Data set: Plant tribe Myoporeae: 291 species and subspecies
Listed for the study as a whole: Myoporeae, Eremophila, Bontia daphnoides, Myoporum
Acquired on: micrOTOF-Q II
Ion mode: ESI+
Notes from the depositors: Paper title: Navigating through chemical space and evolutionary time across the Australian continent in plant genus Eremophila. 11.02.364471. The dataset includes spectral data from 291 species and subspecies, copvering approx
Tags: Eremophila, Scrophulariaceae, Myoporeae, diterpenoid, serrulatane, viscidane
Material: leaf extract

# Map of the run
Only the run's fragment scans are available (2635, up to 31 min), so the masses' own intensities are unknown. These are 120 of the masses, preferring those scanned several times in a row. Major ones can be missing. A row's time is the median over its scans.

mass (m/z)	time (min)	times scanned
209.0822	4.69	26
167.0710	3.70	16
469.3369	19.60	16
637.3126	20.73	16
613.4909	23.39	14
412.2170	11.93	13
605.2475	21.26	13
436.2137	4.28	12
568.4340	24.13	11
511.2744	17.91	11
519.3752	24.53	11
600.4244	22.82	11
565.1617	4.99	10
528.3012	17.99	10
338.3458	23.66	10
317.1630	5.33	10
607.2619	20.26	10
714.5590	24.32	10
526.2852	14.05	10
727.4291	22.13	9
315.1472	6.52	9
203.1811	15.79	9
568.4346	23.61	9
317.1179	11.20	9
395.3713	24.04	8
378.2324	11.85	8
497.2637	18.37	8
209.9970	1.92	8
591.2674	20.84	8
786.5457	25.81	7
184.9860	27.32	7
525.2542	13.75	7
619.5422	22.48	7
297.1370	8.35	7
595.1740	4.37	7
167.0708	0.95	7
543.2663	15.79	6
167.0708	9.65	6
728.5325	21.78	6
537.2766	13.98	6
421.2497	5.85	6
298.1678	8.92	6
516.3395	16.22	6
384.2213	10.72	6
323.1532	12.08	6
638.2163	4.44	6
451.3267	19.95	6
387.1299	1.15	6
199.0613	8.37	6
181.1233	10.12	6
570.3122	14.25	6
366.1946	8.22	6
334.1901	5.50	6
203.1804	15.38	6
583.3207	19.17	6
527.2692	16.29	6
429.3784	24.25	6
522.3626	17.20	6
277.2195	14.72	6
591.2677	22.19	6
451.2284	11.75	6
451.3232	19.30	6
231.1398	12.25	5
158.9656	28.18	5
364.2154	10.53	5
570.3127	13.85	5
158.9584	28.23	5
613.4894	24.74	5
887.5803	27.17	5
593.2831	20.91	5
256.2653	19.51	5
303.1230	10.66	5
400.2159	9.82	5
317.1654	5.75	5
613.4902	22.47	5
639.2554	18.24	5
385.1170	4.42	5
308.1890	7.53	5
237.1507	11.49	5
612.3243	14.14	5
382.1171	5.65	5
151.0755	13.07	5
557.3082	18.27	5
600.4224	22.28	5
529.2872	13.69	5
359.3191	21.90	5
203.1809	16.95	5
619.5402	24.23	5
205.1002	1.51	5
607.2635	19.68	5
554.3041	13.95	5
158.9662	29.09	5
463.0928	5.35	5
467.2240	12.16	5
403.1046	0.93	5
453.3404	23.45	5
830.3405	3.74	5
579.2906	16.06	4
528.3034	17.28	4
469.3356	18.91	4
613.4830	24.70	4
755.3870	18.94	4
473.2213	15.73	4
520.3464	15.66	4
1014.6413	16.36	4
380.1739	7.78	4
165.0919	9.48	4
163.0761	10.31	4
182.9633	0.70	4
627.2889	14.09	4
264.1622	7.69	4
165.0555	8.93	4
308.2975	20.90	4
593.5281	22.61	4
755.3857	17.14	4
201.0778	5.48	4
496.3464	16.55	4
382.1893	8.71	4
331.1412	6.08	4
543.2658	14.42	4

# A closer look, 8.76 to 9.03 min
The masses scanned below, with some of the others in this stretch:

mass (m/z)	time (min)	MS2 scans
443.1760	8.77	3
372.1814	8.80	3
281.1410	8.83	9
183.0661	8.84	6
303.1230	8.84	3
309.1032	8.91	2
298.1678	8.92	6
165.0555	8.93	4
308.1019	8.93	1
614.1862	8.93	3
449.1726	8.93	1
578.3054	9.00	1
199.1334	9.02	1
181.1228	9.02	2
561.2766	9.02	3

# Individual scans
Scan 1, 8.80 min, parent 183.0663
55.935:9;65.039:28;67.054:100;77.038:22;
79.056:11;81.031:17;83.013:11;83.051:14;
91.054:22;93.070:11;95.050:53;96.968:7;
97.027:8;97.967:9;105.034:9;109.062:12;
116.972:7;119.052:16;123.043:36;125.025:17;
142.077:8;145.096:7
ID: C9H11O4+; most likely C9H10O4 as [M+H]+. No structure assigned.
Annotated peaks:
  m/z 65.039 C5H5+ (loss of C4H6O4)
  m/z 67.054 C5H7+ (loss of C4H4O4)
  m/z 77.038 C6H5+ (loss of C3H6O4)
  m/z 79.056 C6H7+ (loss of C3H4O4)
  m/z 83.013 C4H3O2+ (loss of C5H8O2)
  m/z 91.054 C7H7+ (loss of C2H4O4)
  m/z 93.070 C7H9+ (loss of C2H2O4)
  m/z 95.050 C6H7O+ (loss of C3H4O3)
  m/z 97.027 C5H5O2+ (loss of C4H6O2)
  m/z 105.034 C7H5O+ (loss of C2H6O3)
  m/z 123.043 C7H7O2+ (loss of C2H4O2)

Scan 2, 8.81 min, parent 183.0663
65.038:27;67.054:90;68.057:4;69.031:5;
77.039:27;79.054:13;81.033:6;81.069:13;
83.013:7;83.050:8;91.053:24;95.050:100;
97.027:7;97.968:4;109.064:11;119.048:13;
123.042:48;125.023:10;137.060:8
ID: The ion is C9H11O4+.
Annotated peaks:
  m/z 65.038 C5H5+ (loss of C4H6O4)
  m/z 67.054 C5H7+ (loss of C4H4O4)
  m/z 77.039 C6H5+ (loss of C3H6O4)
  m/z 79.054 C6H7+ (loss of C3H4O4)
  m/z 81.033 C5H5O+ (loss of C4H6O3)
  m/z 81.069 C6H9+ (loss of C3H2O4)
  m/z 83.013 C4H3O2+ (loss of C5H8O2)
  m/z 83.050 C5H7O+ (loss of C4H4O3)
  m/z 91.053 C7H7+ (loss of C2H4O4)
  m/z 95.050 C6H7O+ (loss of C3H4O3)
  m/z 97.027 C5H5O2+ (loss of C4H6O2)
  m/z 109.064 C7H9O+ (loss of C2H2O3)
  m/z 119.048 C8H7O+ (loss of CH2O2 + H2O)
  m/z 123.042 C7H7O2+ (loss of C2H4O2)
  m/z 125.023 C6H5O3+ (loss of C3H6O)
  m/z 137.060 C8H9O2+ (loss of CH2O2)

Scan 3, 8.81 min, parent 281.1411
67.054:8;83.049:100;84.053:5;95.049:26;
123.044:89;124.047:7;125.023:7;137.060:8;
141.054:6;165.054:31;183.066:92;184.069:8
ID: C15H21O5+; most likely C15H20O5 as [M+H]+. No structure assigned.
Annotated peaks:
  m/z 67.054 C5H7+
  m/z 83.049 C5H7O+ (loss of C10H14O4)
  m/z 95.049 C6H7O+ (loss of C9H14O4)
  m/z 123.044 C7H7O2+ (loss of C8H14O3)
  m/z 125.023 C6H5O3+ (loss of C9H16O2)
  m/z 137.060 C8H9O2+ (loss of C7H12O3)
  m/z 141.054 C7H9O3+ (loss of C8H12O2)
  m/z 165.054 C9H9O3+ (loss of C6H12O2)
  m/z 183.066 C9H11O4+ (loss of C6H10O)

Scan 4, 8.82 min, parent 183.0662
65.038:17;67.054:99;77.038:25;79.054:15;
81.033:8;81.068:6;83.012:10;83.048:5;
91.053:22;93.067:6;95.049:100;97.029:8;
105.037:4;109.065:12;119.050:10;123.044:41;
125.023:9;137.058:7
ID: The ion is C9H11O4+.
Annotated peaks:
  m/z 65.038 C5H5+ (loss of C4H6O4)
  m/z 67.054 C5H7+ (loss of C4H4O4)
  m/z 77.038 C6H5+ (loss of C3H6O4)
  m/z 79.054 C6H7+ (loss of C3H4O4)
  m/z 81.033 C5H5O+ (loss of C4H6O3)
  m/z 83.012 C4H3O2+ (loss of C5H8O2)
  m/z 83.048 C5H7O+ (loss of C4H4O3)
  m/z 91.053 C7H7+ (loss of C2H4O4)
  m/z 95.049 C6H7O+ (loss of C3H4O3)
  m/z 97.029 C5H5O2+ (loss of C4H6O2)
  m/z 109.065 C7H9O+ (loss of C2H2O3)
  m/z 119.050 C8H7O+ (loss of CH2O2 + H2O)
  m/z 123.044 C7H7O2+ (loss of C2H4O2)
  m/z 125.023 C6H5O3+ (loss of C3H6O)
  m/z 137.058 C8H9O2+ (loss of CH2O2)

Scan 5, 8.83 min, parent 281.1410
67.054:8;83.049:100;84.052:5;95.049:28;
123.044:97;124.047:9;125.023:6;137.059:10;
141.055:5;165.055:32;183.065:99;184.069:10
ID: C15H21O5+; most likely C15H20O5 as [M+H]+. No structure assigned.
Annotated peaks:
  m/z 67.054 C5H7+
  m/z 83.049 C5H7O+ (loss of C10H14O4)
  m/z 95.049 C6H7O+ (loss of C9H14O4)
  m/z 123.044 C7H7O2+ (loss of C8H14O3)
  m/z 125.023 C6H5O3+ (loss of C9H16O2)
  m/z 137.059 C8H9O2+ (loss of C7H12O3)
  m/z 141.055 C7H9O3+ (loss of C8H12O2)
  m/z 165.055 C9H9O3+ (loss of C6H12O2)
  m/z 183.065 C9H11O4+ (loss of C6H10O)

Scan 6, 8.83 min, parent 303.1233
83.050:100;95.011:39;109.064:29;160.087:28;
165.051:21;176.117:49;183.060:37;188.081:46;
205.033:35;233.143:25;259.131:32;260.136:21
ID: C15H20NaO5+; most likely C15H20O5 as [M+Na]+. No structure assigned. This ion alone may not settle the call.
Annotated peaks:
  m/z 83.050 C5H7O+
  m/z 109.064 C7H9O+ (loss of C8H11NaO4)
  m/z 165.051 C7H10NaO3+ (loss of C8H10O2)
  m/z 259.131 C14H20NaO3+ (loss of CO2)

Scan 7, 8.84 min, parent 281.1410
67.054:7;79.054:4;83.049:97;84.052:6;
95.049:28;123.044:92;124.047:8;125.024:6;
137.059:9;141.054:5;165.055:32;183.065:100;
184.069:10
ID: C15H21O5+; most likely C15H20O5 as [M+H]+. No structure assigned.
Annotated peaks:
  m/z 67.054 C5H7+
  m/z 79.054 C6H7+
  m/z 83.049 C5H7O+ (loss of C10H14O4)
  m/z 95.049 C6H7O+ (loss of C9H14O4)
  m/z 123.044 C7H7O2+ (loss of C8H14O3)
  m/z 125.024 C6H5O3+ (loss of C9H16O2)
  m/z 137.059 C8H9O2+ (loss of C7H12O3)
  m/z 141.054 C7H9O3+ (loss of C8H12O2)
  m/z 165.055 C9H9O3+ (loss of C6H12O2)
  m/z 183.065 C9H11O4+ (loss of C6H10O)

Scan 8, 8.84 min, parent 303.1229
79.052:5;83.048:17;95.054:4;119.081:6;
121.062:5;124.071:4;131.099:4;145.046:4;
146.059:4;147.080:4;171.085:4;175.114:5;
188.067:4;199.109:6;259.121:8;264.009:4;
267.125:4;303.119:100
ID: Ion formula probably C15H20NaO5+. This ion alone may not settle the call.

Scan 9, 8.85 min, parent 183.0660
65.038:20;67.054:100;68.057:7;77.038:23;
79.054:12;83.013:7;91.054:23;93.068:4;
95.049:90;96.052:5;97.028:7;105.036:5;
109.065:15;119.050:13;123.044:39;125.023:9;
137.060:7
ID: The ion is C9H11O4+.
Annotated peaks:
  m/z 65.038 C5H5+ (loss of C4H6O4)
  m/z 67.054 C5H7+ (loss of C4H4O4)
  m/z 77.038 C6H5+ (loss of C3H6O4)
  m/z 79.054 C6H7+ (loss of C3H4O4)
  m/z 83.013 C4H3O2+ (loss of C5H8O2)
  m/z 91.054 C7H7+ (loss of C2H4O4)
  m/z 93.068 C7H9+ (loss of C2H2O4)
  m/z 95.049 C6H7O+ (loss of C3H4O3)
  m/z 97.028 C5H5O2+ (loss of C4H6O2)
  m/z 109.065 C7H9O+ (loss of C2H2O3)
  m/z 119.050 C8H7O+ (loss of CH2O2 + H2O)
  m/z 123.044 C7H7O2+ (loss of C2H4O2)
  m/z 125.023 C6H5O3+ (loss of C3H6O)
  m/z 137.060 C8H9O2+ (loss of CH2O2)

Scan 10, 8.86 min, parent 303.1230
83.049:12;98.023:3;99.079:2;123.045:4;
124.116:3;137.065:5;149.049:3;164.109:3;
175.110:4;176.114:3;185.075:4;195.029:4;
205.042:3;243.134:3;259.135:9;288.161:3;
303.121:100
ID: Ion formula probably C15H20NaO5+. This ion alone may not settle the call.

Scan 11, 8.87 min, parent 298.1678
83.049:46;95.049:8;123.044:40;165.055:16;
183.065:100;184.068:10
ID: Ion formula probably C15H24NO5+.
Annotated peaks:
  m/z 83.049 C5H7O+
  m/z 95.049 C6H7O+
  m/z 123.044 C7H7O2+ (loss of C8H17NO3)
  m/z 165.055 C9H9O3+ (loss of C6H15NO2)
  m/z 183.065 C9H11O4+ (loss of C6H13NO)

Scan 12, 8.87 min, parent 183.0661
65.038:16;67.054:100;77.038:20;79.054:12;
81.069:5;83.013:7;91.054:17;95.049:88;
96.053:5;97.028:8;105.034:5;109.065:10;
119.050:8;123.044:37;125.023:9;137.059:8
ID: The ion is C9H11O4+.
Annotated peaks:
  m/z 65.038 C5H5+ (loss of C4H6O4)
  m/z 67.054 C5H7+ (loss of C4H4O4)
  m/z 77.038 C6H5+ (loss of C3H6O4)
  m/z 79.054 C6H7+ (loss of C3H4O4)
  m/z 81.069 C6H9+ (loss of C3H2O4)
  m/z 83.013 C4H3O2+ (loss of C5H8O2)
  m/z 91.054 C7H7+ (loss of C2H4O4)
  m/z 95.049 C6H7O+ (loss of C3H4O3)
  m/z 97.028 C5H5O2+ (loss of C4H6O2)
  m/z 105.034 C7H5O+ (loss of C2H6O3)
  m/z 109.065 C7H9O+ (loss of C2H2O3)
  m/z 119.050 C8H7O+ (loss of CH2O2 + H2O)
  m/z 123.044 C7H7O2+ (loss of C2H4O2)
  m/z 125.023 C6H5O3+ (loss of C3H6O)
  m/z 137.059 C8H9O2+ (loss of CH2O2)

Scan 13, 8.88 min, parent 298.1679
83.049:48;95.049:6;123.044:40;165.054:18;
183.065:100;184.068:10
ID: Ion formula probably C15H24NO5+.
Annotated peaks:
  m/z 83.049 C5H7O+
  m/z 95.049 C6H7O+
  m/z 123.044 C7H7O2+ (loss of C8H17NO3)
  m/z 165.054 C9H9O3+ (loss of C6H15NO2)
  m/z 183.065 C9H11O4+ (loss of C6H13NO)

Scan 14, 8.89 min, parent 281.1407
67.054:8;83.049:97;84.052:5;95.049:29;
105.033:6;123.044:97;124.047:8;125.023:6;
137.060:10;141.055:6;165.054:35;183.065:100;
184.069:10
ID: C15H21O5+; most likely C15H20O5 as [M+H]+. No structure assigned.
Annotated peaks:
  m/z 67.054 C5H7+
  m/z 83.049 C5H7O+ (loss of C10H14O4)
  m/z 95.049 C6H7O+ (loss of C9H14O4)
  m/z 105.033 C7H5O+ (loss of C8H16O4)
  m/z 123.044 C7H7O2+ (loss of C8H14O3)
  m/z 125.023 C6H5O3+ (loss of C9H16O2)
  m/z 137.060 C8H9O2+ (loss of C7H12O3)
  m/z 141.055 C7H9O3+ (loss of C8H12O2)
  m/z 165.054 C9H9O3+ (loss of C6H12O2)
  m/z 183.065 C9H11O4+ (loss of C6H10O)

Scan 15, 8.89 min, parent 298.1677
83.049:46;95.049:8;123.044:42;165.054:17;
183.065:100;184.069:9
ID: Ion formula probably C15H24NO5+.
Annotated peaks:
  m/z 83.049 C5H7O+
  m/z 95.049 C6H7O+
  m/z 123.044 C7H7O2+ (loss of C8H17NO3)
  m/z 165.054 C9H9O3+ (loss of C6H15NO2)
  m/z 183.065 C9H11O4+ (loss of C6H13NO)

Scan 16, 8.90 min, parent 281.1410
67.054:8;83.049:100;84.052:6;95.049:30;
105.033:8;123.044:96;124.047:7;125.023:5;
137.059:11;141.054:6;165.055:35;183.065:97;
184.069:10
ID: C15H21O5+; most likely C15H20O5 as [M+H]+. No structure assigned.
Annotated peaks:
  m/z 67.054 C5H7+
  m/z 83.049 C5H7O+ (loss of C10H14O4)
  m/z 95.049 C6H7O+ (loss of C9H14O4)
  m/z 105.033 C7H5O+ (loss of C8H16O4)
  m/z 123.044 C7H7O2+ (loss of C8H14O3)
  m/z 125.023 C6H5O3+ (loss of C9H16O2)
  m/z 137.059 C8H9O2+ (loss of C7H12O3)
  m/z 141.054 C7H9O3+ (loss of C8H12O2)
  m/z 165.055 C9H9O3+ (loss of C6H12O2)
  m/z 183.065 C9H11O4+ (loss of C6H10O)

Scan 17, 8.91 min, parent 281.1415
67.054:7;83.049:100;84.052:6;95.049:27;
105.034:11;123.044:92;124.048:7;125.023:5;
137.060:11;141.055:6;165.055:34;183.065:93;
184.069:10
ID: C15H21O5+; most likely C15H20O5 as [M+H]+. No structure assigned.
Annotated peaks:
  m/z 67.054 C5H7+
  m/z 83.049 C5H7O+ (loss of C10H14O4)
  m/z 95.049 C6H7O+ (loss of C9H14O4)
  m/z 105.034 C7H5O+ (loss of C8H16O4)
  m/z 123.044 C7H7O2+ (loss of C8H14O3)
  m/z 125.023 C6H5O3+ (loss of C9H16O2)
  m/z 137.060 C8H9O2+ (loss of C7H12O3)
  m/z 141.055 C7H9O3+ (loss of C8H12O2)
  m/z 165.055 C9H9O3+ (loss of C6H12O2)
  m/z 183.065 C9H11O4+ (loss of C6H10O)

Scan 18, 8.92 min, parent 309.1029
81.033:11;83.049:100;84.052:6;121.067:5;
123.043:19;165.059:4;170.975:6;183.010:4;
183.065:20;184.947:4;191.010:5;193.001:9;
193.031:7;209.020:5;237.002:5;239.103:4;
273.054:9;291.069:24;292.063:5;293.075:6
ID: Tentative formulas, best first: C13H17N4O3S+, score 0.28. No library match.

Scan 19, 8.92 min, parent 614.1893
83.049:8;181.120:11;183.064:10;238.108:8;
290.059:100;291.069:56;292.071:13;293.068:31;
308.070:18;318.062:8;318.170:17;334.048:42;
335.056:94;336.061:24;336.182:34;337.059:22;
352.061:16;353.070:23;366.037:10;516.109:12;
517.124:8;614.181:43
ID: Tentative formulas, best first: C30H32NO13+, score 0.23. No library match.

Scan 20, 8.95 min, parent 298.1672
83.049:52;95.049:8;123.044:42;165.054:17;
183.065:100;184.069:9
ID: Ion formula probably C15H24NO5+.
Annotated peaks:
  m/z 83.049 C5H7O+
  m/z 95.049 C6H7O+
  m/z 123.044 C7H7O2+ (loss of C8H17NO3)
  m/z 165.054 C9H9O3+ (loss of C6H15NO2)
  m/z 183.065 C9H11O4+ (loss of C6H13NO)

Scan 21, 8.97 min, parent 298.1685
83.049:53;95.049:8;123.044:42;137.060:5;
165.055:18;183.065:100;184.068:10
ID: Ion formula probably C15H24NO5+.
Annotated peaks:
  m/z 83.049 C5H7O+
  m/z 95.049 C6H7O+
  m/z 123.044 C7H7O2+ (loss of C8H17NO3)
  m/z 137.060 C8H9O2+ (loss of C7H15NO3)
  m/z 165.055 C9H9O3+ (loss of C6H15NO2)
  m/z 183.065 C9H11O4+ (loss of C6H13NO)

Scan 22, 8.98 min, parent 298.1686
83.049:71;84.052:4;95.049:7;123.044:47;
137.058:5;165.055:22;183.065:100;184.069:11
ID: Ion formula probably C15H24NO5+.
Annotated peaks:
  m/z 83.049 C5H7O+
  m/z 95.049 C6H7O+
  m/z 123.044 C7H7O2+ (loss of C8H17NO3)
  m/z 137.058 C8H9O2+ (loss of C7H15NO3)
  m/z 165.055 C9H9O3+ (loss of C6H15NO2)
  m/z 183.065 C9H11O4+ (loss of C6H13NO)

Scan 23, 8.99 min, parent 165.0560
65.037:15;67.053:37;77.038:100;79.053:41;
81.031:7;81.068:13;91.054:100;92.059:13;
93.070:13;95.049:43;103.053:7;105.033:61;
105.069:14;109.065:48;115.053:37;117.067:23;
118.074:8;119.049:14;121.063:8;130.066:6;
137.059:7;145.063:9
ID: The ion is C9H9O3+.
Annotated peaks:
  m/z 65.037 C5H5+ (loss of C4H4O3)
  m/z 67.053 C5H7+ (loss of C4H2O3)
  m/z 77.038 C6H5+ (loss of C3H4O3)
  m/z 79.053 C6H7+ (loss of C3H2O3)
  m/z 81.068 C6H9+ (loss of C3O3)
  m/z 91.054 C7H7+ (loss of C2H2O3)
  m/z 93.070 C7H9+ (loss of C2O3)
  m/z 95.049 C6H7O+ (loss of C3H2O2)
  m/z 103.053 C8H7+ (loss of CH2O3)
  m/z 105.033 C7H5O+ (loss of C2H4O2)
  m/z 109.065 C7H9O+ (loss of C2O2)
  m/z 119.049 C8H7O+ (loss of CH2O2)
  m/z 137.059 C8H9O2+ (loss of CO)

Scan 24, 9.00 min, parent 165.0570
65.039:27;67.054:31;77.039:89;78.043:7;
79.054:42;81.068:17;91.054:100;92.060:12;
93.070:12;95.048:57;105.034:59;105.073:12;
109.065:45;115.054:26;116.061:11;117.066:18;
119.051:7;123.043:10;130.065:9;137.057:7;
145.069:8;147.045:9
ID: The ion is C9H9O3+.
Annotated peaks:
  m/z 65.039 C5H5+ (loss of C4H4O3)
  m/z 67.054 C5H7+ (loss of C4H2O3)
  m/z 77.039 C6H5+ (loss of C3H4O3)
  m/z 79.054 C6H7+ (loss of C3H2O3)
  m/z 81.068 C6H9+ (loss of C3O3)
  m/z 91.054 C7H7+ (loss of C2H2O3)
  m/z 93.070 C7H9+ (loss of C2O3)
  m/z 95.048 C6H7O+ (loss of C3H2O2)
  m/z 105.034 C7H5O+ (loss of C2H4O2)
  m/z 109.065 C7H9O+ (loss of C2O2)
  m/z 123.043 C7H7O2+ (loss of C2H2O)

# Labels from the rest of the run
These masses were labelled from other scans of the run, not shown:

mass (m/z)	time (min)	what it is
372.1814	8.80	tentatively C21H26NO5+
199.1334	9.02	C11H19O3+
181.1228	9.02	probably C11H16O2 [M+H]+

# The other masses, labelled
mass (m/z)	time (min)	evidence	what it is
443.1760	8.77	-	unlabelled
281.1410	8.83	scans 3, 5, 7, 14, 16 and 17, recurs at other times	probably C15H20O5 [M+H]+ (perhaps background, or a peak's tail)
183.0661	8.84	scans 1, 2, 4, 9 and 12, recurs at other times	probably C9H10O4 [M+H]+ (perhaps background, or a peak's tail)
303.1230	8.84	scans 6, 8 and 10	probably C15H20O5 [M+Na]+
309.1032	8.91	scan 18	unlabelled
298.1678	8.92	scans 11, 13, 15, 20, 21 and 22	tentatively C15H24NO5+
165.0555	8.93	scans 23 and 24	C9H9O3+
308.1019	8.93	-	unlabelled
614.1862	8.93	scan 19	unlabelled
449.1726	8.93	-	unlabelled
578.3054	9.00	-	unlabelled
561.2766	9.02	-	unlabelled